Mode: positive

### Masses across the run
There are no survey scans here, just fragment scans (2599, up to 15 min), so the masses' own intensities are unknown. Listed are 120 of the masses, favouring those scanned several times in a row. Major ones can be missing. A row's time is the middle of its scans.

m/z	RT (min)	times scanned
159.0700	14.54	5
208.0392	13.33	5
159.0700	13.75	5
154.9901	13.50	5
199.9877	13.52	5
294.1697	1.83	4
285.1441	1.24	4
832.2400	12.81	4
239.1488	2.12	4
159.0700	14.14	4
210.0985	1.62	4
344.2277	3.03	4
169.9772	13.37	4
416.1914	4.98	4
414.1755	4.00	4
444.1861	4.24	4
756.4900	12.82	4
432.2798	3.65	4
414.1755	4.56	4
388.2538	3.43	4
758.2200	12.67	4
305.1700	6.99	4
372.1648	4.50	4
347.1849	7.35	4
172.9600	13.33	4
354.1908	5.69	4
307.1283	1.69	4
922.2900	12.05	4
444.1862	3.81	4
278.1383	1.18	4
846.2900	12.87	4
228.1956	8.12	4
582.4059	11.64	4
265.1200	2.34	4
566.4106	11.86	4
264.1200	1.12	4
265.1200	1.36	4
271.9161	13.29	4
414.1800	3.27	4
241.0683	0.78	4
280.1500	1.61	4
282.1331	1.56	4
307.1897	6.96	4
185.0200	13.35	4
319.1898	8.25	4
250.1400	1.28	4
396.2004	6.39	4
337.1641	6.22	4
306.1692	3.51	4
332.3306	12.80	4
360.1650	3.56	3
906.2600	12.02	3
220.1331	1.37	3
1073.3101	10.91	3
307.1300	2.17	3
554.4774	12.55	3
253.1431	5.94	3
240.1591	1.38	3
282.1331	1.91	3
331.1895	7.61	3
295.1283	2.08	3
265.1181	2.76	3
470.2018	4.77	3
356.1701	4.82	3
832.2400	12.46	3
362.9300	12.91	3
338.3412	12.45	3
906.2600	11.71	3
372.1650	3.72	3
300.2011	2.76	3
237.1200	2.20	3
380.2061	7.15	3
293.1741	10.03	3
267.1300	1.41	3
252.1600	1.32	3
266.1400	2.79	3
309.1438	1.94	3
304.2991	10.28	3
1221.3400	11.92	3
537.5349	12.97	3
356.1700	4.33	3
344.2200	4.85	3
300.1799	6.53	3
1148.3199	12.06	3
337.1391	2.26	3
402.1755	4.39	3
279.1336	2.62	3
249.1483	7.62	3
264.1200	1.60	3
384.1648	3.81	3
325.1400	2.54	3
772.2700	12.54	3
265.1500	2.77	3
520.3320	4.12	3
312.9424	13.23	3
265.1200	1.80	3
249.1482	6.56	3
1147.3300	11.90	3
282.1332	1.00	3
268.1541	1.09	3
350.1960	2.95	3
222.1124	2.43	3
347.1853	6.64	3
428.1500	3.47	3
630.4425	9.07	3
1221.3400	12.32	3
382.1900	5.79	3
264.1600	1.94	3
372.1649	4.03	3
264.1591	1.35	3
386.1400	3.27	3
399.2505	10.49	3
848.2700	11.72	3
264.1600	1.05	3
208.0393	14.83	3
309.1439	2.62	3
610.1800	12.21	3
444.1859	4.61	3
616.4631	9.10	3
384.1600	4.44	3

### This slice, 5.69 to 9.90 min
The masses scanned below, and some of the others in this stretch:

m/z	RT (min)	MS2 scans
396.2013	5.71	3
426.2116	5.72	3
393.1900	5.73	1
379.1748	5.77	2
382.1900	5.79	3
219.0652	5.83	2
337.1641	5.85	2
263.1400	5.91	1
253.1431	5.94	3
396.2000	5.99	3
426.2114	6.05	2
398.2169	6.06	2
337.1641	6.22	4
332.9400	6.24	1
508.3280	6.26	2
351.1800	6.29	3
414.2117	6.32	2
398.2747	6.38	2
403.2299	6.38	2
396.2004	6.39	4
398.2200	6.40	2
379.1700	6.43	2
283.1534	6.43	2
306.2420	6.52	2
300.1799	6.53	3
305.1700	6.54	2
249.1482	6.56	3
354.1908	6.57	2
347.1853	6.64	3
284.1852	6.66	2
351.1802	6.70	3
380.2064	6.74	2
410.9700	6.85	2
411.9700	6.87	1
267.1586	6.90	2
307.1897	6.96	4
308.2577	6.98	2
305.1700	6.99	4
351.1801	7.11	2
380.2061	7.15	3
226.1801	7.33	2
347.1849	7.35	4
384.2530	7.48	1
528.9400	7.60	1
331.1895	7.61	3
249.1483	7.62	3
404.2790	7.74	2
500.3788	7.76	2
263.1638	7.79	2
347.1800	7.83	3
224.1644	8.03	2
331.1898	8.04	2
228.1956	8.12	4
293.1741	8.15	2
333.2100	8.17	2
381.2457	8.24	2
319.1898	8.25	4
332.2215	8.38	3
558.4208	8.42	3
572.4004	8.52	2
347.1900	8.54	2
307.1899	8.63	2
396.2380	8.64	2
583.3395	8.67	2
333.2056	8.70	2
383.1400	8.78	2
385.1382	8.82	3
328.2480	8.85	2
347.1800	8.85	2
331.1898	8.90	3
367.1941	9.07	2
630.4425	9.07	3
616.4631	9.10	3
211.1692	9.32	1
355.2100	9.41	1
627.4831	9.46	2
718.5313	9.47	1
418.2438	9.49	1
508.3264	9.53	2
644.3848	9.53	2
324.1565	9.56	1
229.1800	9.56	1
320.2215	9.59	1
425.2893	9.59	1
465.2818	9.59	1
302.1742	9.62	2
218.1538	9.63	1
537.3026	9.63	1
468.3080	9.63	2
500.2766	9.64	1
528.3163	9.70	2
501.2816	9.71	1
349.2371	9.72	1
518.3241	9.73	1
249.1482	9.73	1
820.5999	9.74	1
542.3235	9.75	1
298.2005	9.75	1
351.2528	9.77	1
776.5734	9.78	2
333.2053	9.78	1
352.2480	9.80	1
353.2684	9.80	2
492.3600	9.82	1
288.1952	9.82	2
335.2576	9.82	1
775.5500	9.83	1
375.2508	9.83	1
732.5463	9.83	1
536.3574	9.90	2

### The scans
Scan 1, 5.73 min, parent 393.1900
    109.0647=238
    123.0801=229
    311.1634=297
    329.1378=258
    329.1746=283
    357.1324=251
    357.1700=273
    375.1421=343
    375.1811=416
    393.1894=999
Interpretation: C21H29O7+; most likely C21H28O7 as [M+H]+. No structure assigned. Class: Prenol lipids.
Fragment ions: m/z 109.0647 C7H9O+; m/z 123.0801 C8H11O+; m/z 311.1634 C20H23O3+; m/z 329.1378 C19H21O5+; m/z 329.1746 C20H25O4+; m/z 357.1700 C21H25O5+; m/z 375.1811 C21H27O6+; m/z 393.1894 precursor

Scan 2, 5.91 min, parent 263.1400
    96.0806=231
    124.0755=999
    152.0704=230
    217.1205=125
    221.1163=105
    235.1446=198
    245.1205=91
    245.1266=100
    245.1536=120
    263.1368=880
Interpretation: Precursor loses CO to 235.1446. Small ions: 152.0704 C8H10NO2+, 124.0755 C7H10NO+, 96.0806 C6H10N+. No confident formula. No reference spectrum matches.

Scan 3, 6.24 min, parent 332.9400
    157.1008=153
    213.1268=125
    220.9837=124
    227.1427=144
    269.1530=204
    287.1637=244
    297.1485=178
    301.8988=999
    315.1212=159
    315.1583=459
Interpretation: No confident formula. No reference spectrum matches.

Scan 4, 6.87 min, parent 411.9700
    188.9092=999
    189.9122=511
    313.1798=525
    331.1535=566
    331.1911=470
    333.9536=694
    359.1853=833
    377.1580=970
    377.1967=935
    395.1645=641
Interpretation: No confident formula. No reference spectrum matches.

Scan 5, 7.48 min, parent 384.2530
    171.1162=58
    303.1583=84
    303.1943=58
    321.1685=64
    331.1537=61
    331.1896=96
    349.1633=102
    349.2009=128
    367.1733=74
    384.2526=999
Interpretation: Tentative composition C24H34NO3+. This ion alone may not settle the call.
Fragment ions: m/z 171.1162 C13H15+; m/z 303.1943 C19H27O3+; m/z 384.2526 precursor

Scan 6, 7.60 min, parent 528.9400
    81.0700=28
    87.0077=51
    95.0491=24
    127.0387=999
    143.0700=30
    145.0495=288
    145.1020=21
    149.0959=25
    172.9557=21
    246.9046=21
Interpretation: Small ions: 145.0495 C6H9O4+, 127.0387 C6H7O3+, 87.0077 C3H3O3+. No confident formula. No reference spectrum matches.

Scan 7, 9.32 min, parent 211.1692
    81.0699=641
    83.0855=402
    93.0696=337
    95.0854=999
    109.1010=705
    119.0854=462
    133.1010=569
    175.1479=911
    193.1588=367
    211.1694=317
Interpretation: Ion formula C13H23O2+; adduct and structure open.
Fragment ions: m/z 81.0699 C6H9+; m/z 83.0855 C6H11+; m/z 93.0696 C7H9+; m/z 95.0854 C7H11+; m/z 109.1010 C8H13+; m/z 133.1010 C10H13+; m/z 175.1479 C13H19+; m/z 193.1588 C13H21O+; m/z 211.1694 precursor

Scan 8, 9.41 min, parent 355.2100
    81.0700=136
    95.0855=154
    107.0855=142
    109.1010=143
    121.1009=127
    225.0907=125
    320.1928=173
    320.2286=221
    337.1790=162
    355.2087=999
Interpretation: Small ions: 109.1010 C8H13+, 107.0855 C8H11+, 95.0855 C7H11+, 81.0700 C6H9+. No confident formula. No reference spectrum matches.

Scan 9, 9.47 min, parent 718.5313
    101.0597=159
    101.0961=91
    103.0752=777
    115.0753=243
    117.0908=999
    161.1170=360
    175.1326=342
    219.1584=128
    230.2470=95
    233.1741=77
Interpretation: C35H76NO13+; most likely C35H72O13 as [M+NH4]+. No structure assigned.
Ranked candidates for C35H72O13 [M+NH4]+: 0.13 CC(O)COC(C)COC(C)COC(C)COC(C)COC(C)COC(C)COC(C)COC(C)COC(C)COC(C)COCCO (in silico); 0.05 CC(CO)OCC(C)OCC(C)OCC(C)OCC(C)OCC(C)OCC(C)OCC(C)OCC(C)OCC(C)OCC(C)OCCO (in silico); 0.82 something else
Fragment ions: m/z 101.0597 C5H9O2+; m/z 101.0961 C6H13O+; m/z 103.0752 C5H11O2+; m/z 115.0753 C6H11O2+; m/z 117.0908 C6H13O2+; m/z 161.1170 C8H17O3+; m/z 175.1326 C9H19O3+; m/z 219.1584 C11H23O4+; m/z 230.2470 C14H32NO+; m/z 233.1741 C12H25O4+

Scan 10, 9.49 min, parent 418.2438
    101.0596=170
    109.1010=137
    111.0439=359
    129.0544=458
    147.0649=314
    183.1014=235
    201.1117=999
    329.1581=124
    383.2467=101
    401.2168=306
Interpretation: Ion formula C20H36NO8+; adduct and structure open.
Fragment ions: m/z 101.0596 C5H9O2+; m/z 109.1010 C8H13+; m/z 111.0439 C6H7O2+; m/z 129.0544 C6H9O3+; m/z 147.0649 C6H11O4+; m/z 183.1014 C10H15O3+; m/z 201.1117 C10H17O4+; m/z 329.1581 C16H25O7+; m/z 401.2168 C20H33O8+

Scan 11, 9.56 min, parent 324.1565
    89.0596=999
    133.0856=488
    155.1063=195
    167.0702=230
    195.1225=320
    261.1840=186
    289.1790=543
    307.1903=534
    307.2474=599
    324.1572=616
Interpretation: Ion formula C18H23NNaO3+; adduct and structure open. This ion alone may not settle the call.
Fragment ions: m/z 155.1063 C9H15O2+; m/z 167.0702 C9H11O3+; m/z 324.1572 precursor

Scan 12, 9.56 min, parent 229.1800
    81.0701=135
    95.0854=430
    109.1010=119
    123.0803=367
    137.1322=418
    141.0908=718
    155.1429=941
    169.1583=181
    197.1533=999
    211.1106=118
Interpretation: C13H25O3+; most likely C13H24O3 as [M+H]+. No structure assigned.
Fragment ions: m/z 81.0701 C6H9+; m/z 95.0854 C7H11+; m/z 109.1010 C8H13+; m/z 123.0803 C8H11O+; m/z 137.1322 C10H17+; m/z 141.0908 C8H13O2+; m/z 155.1429 C10H19O+; m/z 169.1583 C11H21O+; m/z 197.1533 C12H21O2+

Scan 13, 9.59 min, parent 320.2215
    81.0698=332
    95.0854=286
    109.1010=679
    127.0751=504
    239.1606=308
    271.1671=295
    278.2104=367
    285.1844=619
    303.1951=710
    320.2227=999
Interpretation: Ion formula C19H30NO3+; adduct and structure open.
Fragment ions: m/z 81.0698 C6H9+; m/z 95.0854 C7H11+; m/z 109.1010 C8H13+; m/z 127.0751 C7H11O2+; m/z 278.2104 C17H28NO2+; m/z 285.1844 C19H25O2+; m/z 303.1951 C19H27O3+; m/z 320.2227 precursor

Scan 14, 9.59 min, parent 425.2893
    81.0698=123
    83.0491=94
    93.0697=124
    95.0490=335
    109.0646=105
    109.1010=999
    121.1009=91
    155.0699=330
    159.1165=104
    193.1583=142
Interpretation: Ion formula C24H41O6+; adduct and structure open.
Fragment ions: m/z 81.0698 C6H9+; m/z 83.0491 C5H7O+; m/z 93.0697 C7H9+; m/z 95.0490 C6H7O+; m/z 109.0646 C7H9O+; m/z 109.1010 C8H13+; m/z 155.0699 C8H11O3+; m/z 159.1165 C12H15+; m/z 193.1583 C13H21O+

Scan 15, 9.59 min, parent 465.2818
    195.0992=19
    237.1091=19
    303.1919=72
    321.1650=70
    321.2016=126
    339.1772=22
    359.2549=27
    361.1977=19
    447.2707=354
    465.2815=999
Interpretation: C24H42NaO7+; most likely C24H42O7 as [M+Na]+. No structure assigned.
Fragment ions: m/z 195.0992 C9H16NaO3+; m/z 237.1091 C11H18NaO4+; m/z 303.1919 C17H28NaO3+; m/z 339.1772 C16H28NaO6+; m/z 359.2549 C21H36NaO3+; m/z 361.1977 C19H30NaO5+; m/z 447.2707 C24H40NaO6+; m/z 465.2815 precursor

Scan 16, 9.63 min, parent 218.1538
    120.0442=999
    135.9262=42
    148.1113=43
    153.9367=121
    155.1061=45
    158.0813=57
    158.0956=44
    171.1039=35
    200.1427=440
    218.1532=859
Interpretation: C14H20NO+; most likely C14H19NO as [M+H]+. No structure assigned.
Fragment ions: m/z 120.0442 C7H6NO+; m/z 148.1113 C10H14N+; m/z 158.0956 C11H12N+; m/z 200.1427 C14H18N+; m/z 218.1532 precursor

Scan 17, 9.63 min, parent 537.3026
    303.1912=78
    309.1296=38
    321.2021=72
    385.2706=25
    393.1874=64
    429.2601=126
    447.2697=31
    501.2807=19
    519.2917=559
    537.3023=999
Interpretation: C27H46NaO9+; most likely C27H46O9 as [M+Na]+. No structure assigned.
Fragment ions: m/z 309.1296 C14H22NaO6+; m/z 321.2021 C17H30NaO4+; m/z 385.2706 C23H38NaO3+; m/z 393.1874 C19H30NaO7+; m/z 429.2601 C24H38NaO5+; m/z 447.2697 C24H40NaO6+; m/z 519.2917 C27H44NaO8+; m/z 537.3023 precursor

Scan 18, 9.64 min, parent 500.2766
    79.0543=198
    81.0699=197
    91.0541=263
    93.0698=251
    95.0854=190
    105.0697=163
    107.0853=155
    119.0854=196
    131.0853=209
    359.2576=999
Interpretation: Lipid: LPE 20:5 (C25H42NO7P, [M+H]+).
Fragment ions: m/z 79.0543 C6H7+; m/z 81.0699 C6H9+; m/z 91.0541 C7H7+; m/z 93.0698 C7H9+; m/z 95.0854 C7H11+; m/z 105.0697 C8H9+; m/z 107.0853 C8H11+; m/z 119.0854 C9H11+; m/z 131.0853 C10H11+; m/z 359.2576 C23H35O3+

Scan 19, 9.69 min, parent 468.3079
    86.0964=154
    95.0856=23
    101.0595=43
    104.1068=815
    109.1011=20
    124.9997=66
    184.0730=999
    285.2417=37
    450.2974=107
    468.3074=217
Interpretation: Lipid: LPC 14:0 (C22H46NO7P, [M+H]+).
Fragment ions: m/z 86.0964 C5H12N+; m/z 101.0595 C5H9O2+; m/z 104.1068 C5H14NO+; m/z 124.9997 C2H6O4P+; m/z 184.0730 C5H15NO4P+; m/z 450.2974 C22H45NO6P+; m/z 468.3074 precursor

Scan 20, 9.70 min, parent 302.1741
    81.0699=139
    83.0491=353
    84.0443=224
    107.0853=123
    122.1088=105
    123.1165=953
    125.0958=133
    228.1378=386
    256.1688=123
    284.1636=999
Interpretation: C18H24NO3+; most likely C18H23NO3 as [M+H]+. No structure assigned.
Fragment ions: m/z 81.0699 C6H9+; m/z 83.0491 C5H7O+; m/z 84.0443 C4H6NO+; m/z 107.0853 C8H11+; m/z 123.1165 C9H15+; m/z 125.0958 C8H13O+; m/z 228.1378 C15H18NO+; m/z 256.1688 C17H22NO+; m/z 284.1636 C18H22NO2+

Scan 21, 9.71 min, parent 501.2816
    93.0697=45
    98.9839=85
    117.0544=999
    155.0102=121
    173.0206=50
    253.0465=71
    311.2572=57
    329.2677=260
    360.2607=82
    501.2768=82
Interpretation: Tentatively the lipid LPG 16:0;O (C22H45O10P, [M+H]+).
Fragment ions: m/z 93.0697 C7H9+; m/z 98.9839 H4O4P+; m/z 117.0544 C5H9O3+; m/z 155.0102 C3H8O5P+; m/z 173.0206 C3H10O6P+; m/z 253.0465 C8H14O7P+; m/z 311.2572 C19H35O3+; m/z 329.2677 C19H37O4+; m/z 501.2768 precursor

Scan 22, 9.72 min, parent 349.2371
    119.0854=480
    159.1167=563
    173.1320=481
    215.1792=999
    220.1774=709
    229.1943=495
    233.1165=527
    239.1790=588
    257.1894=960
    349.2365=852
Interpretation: Ion formula C21H33O4+; adduct and structure open.
Fragment ions: m/z 119.0854 C9H11+; m/z 159.1167 C12H15+; m/z 173.1320 C13H17+; m/z 215.1792 C16H23+; m/z 229.1943 C17H25+; m/z 233.1165 C14H17O3+; m/z 239.1790 C18H23+; m/z 257.1894 C18H25O+; m/z 349.2365 precursor

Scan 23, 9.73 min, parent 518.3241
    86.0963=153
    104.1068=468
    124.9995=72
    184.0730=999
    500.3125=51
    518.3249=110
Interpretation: LPC 18:3, C26H48NO7P, [M+H]+; lysophosphatidylcholine by its class-specific fragments. Double-bond position and branching are not determined.
Fragment ions: m/z 86.0963 C5H12N+; m/z 104.1068 C5H14NO+; m/z 124.9995 C2H6O4P+; m/z 184.0730 C5H15NO4P+; m/z 500.3125 C26H47NO6P+; m/z 518.3249 precursor

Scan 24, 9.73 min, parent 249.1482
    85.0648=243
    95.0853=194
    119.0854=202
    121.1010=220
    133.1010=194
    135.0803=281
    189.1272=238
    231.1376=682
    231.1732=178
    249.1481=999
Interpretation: Ion formula C15H21O3+; adduct and structure open.
Fragment ions: m/z 85.0648 C5H9O+; m/z 95.0853 C7H11+; m/z 119.0854 C9H11+; m/z 133.1010 C10H13+; m/z 135.0803 C9H11O+; m/z 189.1272 C13H17O+; m/z 231.1376 C15H19O2+; m/z 249.1481 precursor

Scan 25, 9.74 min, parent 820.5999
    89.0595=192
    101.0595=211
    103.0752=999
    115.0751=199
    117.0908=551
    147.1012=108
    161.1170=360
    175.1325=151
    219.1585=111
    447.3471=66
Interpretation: Tentative composition C40H86NO15+.
Ranked candidates for C40H82O15 [M+NH4]+: 0.10 CC(CO)OCC(C)OCC(C)OCC(C)OCC(C)OCC(C)OCC(C)OCC(C)OCC(C)OCC(C)OCC(C)OCC(C)OCCOCCO (in silico); 0.90 something else
Fragment ions: m/z 89.0595 C4H9O2+; m/z 101.0595 C5H9O2+; m/z 103.0752 C5H11O2+; m/z 115.0751 C6H11O2+; m/z 117.0908 C6H13O2+; m/z 147.1012 C7H15O3+; m/z 161.1170 C8H17O3+; m/z 175.1325 C9H19O3+; m/z 219.1585 C11H23O4+; m/z 447.3471 C28H47O4+

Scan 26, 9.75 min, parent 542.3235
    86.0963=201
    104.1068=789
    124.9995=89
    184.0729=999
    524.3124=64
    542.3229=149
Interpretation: [M+H]+ of LPC 20:5, C28H48NO7P (rule-based lipid annotation). The chain is known only by its carbons and double bonds.
Fragment ions: m/z 86.0963 C5H12N+; m/z 104.1068 C5H14NO+; m/z 124.9995 C2H6O4P+; m/z 184.0729 C5H15NO4P+; m/z 524.3124 C28H47NO6P+; m/z 542.3229 precursor

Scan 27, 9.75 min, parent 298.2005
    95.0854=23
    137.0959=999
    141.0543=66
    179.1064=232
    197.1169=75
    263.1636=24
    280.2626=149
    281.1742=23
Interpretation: Ion formula C16H28NO4+; adduct and structure open.
Fragment ions: m/z 137.0959 C9H13O+; m/z 141.0543 C7H9O3+; m/z 179.1064 C11H15O2+; m/z 197.1169 C11H17O3+

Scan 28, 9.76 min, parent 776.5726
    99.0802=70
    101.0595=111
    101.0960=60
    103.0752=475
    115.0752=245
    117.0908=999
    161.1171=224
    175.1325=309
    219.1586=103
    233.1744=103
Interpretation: C38H82NO14+; most likely C38H78O14 as [M+NH4]+. No structure assigned.
Ranked candidates for C38H78O14 [M+NH4]+: 0.13 CCOCC(O)COC(C)COC(C)COC(C)COC(C)COC(C)COC(C)COC(C)COC(C)COC(C)COC(C)COC(C)CO; 0.08 CC(O)COC(C)COC(C)COC(C)COC(C)COC(C)COC(C)COC(C)COC(C)COC(C)COC(C)COC(C)COCCO (in silico); 0.06 CC(CO)OCC(C)OCC(C)OCC(C)OCC(C)OCC(C)OCC(C)OCC(C)OCC(C)OCC(C)OCC(C)OCC(C)OCCO (in silico); 0.73 something else
Fragment ions: m/z 99.0802 C6H11O+; m/z 101.0595 C5H9O2+; m/z 101.0960 C6H13O+; m/z 103.0752 C5H11O2+; m/z 115.0752 C6H11O2+; m/z 117.0908 C6H13O2+; m/z 161.1171 C8H17O3+; m/z 175.1325 C9H19O3+; m/z 219.1586 C11H23O4+; m/z 233.1744 C12H25O4+

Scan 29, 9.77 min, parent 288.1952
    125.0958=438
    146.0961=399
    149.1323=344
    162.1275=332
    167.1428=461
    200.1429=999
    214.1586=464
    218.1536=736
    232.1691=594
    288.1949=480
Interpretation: Ion formula C18H26NO2+; adduct and structure open.
Fragment ions: m/z 125.0958 C8H13O+; m/z 146.0961 C10H12N+; m/z 149.1323 C11H17+; m/z 162.1275 C11H16N+; m/z 167.1428 C11H19O+; m/z 200.1429 C14H18N+; m/z 214.1586 C15H20N+; m/z 218.1536 C14H20NO+; m/z 232.1691 C15H22NO+; m/z 288.1949 precursor

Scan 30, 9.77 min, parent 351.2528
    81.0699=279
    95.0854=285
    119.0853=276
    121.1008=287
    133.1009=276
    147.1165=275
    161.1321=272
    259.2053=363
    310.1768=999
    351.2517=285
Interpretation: C21H35O4+; most likely C21H34O4 as [M+H]+. No structure assigned. This scan alone may not settle the call.
Fragment ions: m/z 81.0699 C6H9+; m/z 95.0854 C7H11+; m/z 119.0853 C9H11+; m/z 133.1009 C10H13+; m/z 147.1165 C11H15+; m/z 161.1321 C12H17+; m/z 259.2053 C18H27O+; m/z 351.2517 precursor

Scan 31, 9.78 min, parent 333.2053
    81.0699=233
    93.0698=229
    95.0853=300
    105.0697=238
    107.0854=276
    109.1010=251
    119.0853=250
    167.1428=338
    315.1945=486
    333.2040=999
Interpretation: Ion formula C20H29O4+; adduct and structure open.
Fragment ions: m/z 81.0699 C6H9+; m/z 93.0698 C7H9+; m/z 95.0853 C7H11+; m/z 105.0697 C8H9+; m/z 107.0854 C8H11+; m/z 109.1010 C8H13+; m/z 119.0853 C9H11+; m/z 167.1428 C11H19O+; m/z 315.1945 C20H27O3+; m/z 333.2040 precursor

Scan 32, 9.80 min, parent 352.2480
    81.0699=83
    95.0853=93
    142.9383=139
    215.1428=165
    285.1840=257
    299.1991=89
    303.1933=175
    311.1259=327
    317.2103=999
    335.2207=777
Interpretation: C20H34NO4+; most likely C20H30O4 as [M+NH4]+. No structure assigned.
Fragment ions: m/z 81.0699 C6H9+; m/z 95.0853 C7H11+; m/z 285.1840 C19H25O2+; m/z 299.1991 C20H27O2+; m/z 317.2103 C20H29O3+; m/z 335.2207 C20H31O4+

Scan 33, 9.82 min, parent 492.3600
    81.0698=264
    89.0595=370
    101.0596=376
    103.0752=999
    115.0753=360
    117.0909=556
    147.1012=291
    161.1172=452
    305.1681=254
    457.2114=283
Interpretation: Small ions: 161.1172 C8H17O3+, 147.1012 C7H15O3+, 117.0909 C6H13O2+, 115.0753 C6H11O2+, 103.0752 C5H11O2+, 101.0596 C5H9O2+, 89.0595 C4H9O2+, 81.0698 C6H9+. Commonly read as 89.0595 (polyethylene glycol unit), though other structures fit. No confident formula. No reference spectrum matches.

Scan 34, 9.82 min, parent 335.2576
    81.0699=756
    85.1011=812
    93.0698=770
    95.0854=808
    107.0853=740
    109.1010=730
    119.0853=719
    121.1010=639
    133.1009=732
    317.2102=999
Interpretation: Ion formula C21H35O3+; adduct and structure open.
Fragment ions: m/z 81.0699 C6H9+; m/z 85.1011 C6H13+; m/z 93.0698 C7H9+; m/z 95.0854 C7H11+; m/z 107.0853 C8H11+; m/z 109.1010 C8H13+; m/z 119.0853 C9H11+; m/z 133.1009 C10H13+

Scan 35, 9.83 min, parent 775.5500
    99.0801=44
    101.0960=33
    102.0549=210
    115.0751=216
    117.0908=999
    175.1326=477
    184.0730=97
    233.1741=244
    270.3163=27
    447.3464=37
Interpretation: Small ions: 117.0908 C6H13O2+, 115.0751 C6H11O2+, 102.0549 C4H8NO2+. No confident formula. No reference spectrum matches.

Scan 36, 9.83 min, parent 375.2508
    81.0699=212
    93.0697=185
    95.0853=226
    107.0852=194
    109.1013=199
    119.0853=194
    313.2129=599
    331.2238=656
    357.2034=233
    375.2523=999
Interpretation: C21H36NaO4+; most likely C21H36O4 as [M+Na]+. No structure assigned. This ion alone may not settle the call.
Fragment ions: m/z 81.0699 C6H9+; m/z 93.0697 C7H9+; m/z 95.0853 C7H11+; m/z 107.0852 C8H11+; m/z 109.1013 C8H13+; m/z 119.0853 C9H11+; m/z 313.2129 C19H30NaO2+; m/z 331.2238 C19H32NaO3+; m/z 375.2523 precursor

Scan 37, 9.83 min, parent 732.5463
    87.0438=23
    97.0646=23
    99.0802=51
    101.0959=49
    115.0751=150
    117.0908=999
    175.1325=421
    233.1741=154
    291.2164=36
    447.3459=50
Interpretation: Likely PPG (12), CC(O)COC(C)COC(C)COC(C)COC(C)COC(C)COC(C)COC(C)COC(C)COC(C)COC(C)COC(C)CO (C36H74O13, [M+NH4]+). Class: Organooxygen compounds.
Ranked candidates for C36H74O13 [M+NH4]+: 0.89 PPG (12), CC(O)COC(C)COC(C)COC(C)COC(C)COC(C)COC(C)COC(C)COC(C)COC(C)COC(C)COC(C)CO; 0.11 something else
Fragment ions: m/z 99.0802 C6H11O+; m/z 101.0959 C6H13O+; m/z 115.0751 C6H11O2+; m/z 117.0908 C6H13O2+; m/z 175.1325 C9H19O3+; m/z 233.1741 C12H25O4+

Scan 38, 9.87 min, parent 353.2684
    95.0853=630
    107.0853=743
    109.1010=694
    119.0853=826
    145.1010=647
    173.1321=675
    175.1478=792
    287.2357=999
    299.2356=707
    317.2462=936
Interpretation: Appears at about the same time as scan 36, and together they fit one molecule, C21H36O4, as [M+Na]+ there and [M+H]+ here. That would make the ion C21H37O4+.
Fragment ions: m/z 95.0853 C7H11+; m/z 107.0853 C8H11+; m/z 109.1010 C8H13+; m/z 119.0853 C9H11+; m/z 145.1010 C11H13+; m/z 173.1321 C13H17+; m/z 175.1478 C13H19+; m/z 287.2357 C20H31O+; m/z 299.2356 C21H31O+; m/z 317.2462 C21H33O2+

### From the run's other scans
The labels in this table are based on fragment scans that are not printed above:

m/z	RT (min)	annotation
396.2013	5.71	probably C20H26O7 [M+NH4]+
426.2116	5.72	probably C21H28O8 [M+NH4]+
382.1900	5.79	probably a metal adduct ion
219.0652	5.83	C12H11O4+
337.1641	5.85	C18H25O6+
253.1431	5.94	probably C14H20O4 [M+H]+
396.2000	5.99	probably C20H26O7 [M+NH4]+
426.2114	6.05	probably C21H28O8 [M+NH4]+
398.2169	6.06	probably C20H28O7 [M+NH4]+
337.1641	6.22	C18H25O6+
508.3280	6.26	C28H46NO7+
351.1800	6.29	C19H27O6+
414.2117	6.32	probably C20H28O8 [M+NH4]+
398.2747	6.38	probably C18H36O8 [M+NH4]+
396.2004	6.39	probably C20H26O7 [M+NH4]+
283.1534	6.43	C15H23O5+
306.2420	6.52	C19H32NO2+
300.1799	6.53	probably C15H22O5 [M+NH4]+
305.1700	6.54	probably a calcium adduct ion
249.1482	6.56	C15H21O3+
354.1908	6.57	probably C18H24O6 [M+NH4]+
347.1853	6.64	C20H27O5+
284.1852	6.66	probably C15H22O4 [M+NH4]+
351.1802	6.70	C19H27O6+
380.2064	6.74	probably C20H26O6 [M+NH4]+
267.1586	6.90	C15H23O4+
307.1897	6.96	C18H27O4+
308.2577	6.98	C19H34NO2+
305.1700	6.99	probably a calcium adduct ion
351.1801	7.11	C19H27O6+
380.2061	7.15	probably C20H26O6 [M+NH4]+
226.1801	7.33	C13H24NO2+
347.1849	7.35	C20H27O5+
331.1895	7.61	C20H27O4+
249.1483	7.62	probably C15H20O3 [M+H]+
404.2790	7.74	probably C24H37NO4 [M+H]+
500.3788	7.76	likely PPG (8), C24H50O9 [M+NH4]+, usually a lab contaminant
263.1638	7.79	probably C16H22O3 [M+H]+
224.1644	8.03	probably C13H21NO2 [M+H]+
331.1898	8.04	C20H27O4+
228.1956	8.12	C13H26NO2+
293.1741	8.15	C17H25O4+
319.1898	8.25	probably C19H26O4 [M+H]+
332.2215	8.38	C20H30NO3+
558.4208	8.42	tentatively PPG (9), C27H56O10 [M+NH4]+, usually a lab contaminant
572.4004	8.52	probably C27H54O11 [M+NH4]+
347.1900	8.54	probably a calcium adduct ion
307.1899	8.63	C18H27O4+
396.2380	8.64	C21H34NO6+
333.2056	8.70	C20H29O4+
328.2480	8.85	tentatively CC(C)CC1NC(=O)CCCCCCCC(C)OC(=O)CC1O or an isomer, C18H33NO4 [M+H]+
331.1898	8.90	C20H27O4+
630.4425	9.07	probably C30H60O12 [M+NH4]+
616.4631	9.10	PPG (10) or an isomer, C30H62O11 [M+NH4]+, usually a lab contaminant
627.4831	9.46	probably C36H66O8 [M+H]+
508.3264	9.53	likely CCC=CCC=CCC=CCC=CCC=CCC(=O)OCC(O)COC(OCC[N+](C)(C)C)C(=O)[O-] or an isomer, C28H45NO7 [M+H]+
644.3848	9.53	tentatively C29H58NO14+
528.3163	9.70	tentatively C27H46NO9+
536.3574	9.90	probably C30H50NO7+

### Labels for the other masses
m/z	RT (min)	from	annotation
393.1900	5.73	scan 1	probably C21H28O7 [M+H]+
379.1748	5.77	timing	probably [M+H]+ of the molecule that gives 396.2013 (C20H26O7)
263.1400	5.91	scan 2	unassigned
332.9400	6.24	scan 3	unassigned
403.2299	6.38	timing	probably [M+Na]+ of the molecule that gives 398.2747 (C18H36O8)
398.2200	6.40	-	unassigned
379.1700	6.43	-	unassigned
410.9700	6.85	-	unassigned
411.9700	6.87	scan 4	unassigned
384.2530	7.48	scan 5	tentatively C24H34NO3+
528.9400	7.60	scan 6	unassigned
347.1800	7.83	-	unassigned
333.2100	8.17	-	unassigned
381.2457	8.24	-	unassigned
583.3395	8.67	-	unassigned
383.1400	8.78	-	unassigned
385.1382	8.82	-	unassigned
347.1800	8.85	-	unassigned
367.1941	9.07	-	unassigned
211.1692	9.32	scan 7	C13H23O2+
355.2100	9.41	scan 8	unassigned
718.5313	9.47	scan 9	probably C35H72O13 [M+NH4]+
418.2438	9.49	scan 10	C20H36NO8+
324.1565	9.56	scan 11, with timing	probably [M+Na]+ of the molecule that gives 302.1742 (C18H23NO3)
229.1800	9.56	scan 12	probably C13H24O3 [M+H]+
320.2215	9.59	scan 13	C19H30NO3+
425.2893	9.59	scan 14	C24H41O6+
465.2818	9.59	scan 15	probably C24H42O7 [M+Na]+
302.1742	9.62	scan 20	probably C18H23NO3 [M+H]+
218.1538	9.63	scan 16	probably C14H19NO [M+H]+
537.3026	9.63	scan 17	probably C27H46O9 [M+Na]+
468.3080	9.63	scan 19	LPC 14:0, C22H46NO7P [M+H]+
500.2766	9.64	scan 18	LPE 20:5, C25H42NO7P [M+H]+
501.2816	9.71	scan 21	tentatively LPG 16:0;O, C22H45O10P [M+H]+
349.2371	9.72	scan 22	C21H33O4+
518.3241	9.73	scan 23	LPC 18:3, C26H48NO7P [M+H]+
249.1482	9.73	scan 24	C15H21O3+
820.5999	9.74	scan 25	tentatively C40H86NO15+
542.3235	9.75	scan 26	LPC 20:5, C28H48NO7P [M+H]+
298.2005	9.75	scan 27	C16H28NO4+
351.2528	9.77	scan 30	probably C21H34O4 [M+H]+
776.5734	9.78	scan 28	probably C38H78O14 [M+NH4]+
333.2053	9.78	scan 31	C20H29O4+
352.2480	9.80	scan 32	probably C20H30O4 [M+NH4]+
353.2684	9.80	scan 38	probably C21H36O4 [M+H]+
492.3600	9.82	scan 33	unassigned
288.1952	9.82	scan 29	C18H26NO2+
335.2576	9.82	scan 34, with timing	probably [M+H-H2O]+ of the molecule that gives 353.2684 (C21H36O4)
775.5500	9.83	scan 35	unassigned
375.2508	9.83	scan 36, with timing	probably [M+Na]+ of the molecule that gives 353.2684 (C21H36O4)
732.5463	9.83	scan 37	likely PPG (12), C36H74O13 [M+NH4]+, usually a lab contaminant

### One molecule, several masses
- At 5.71 min, 2 masses probably come from one molecule, C20H26O7: 396.2013 [M+NH4]+ and 379.1748 [M+H]+.
- At 6.38 min, 2 masses probably come from one molecule, C18H36O8: 398.2747 [M+NH4]+ and 403.2299 [M+Na]+.
- At 9.62 min, 2 masses probably come from one molecule, C18H23NO3: 302.1742 [M+H]+ and 324.1565 [M+Na]+.
- At 9.80 min, 3 masses probably come from one molecule, C21H36O4: 353.2684 [M+H]+, 375.2508 [M+Na]+ and 335.2576 [M+H-H2O]+.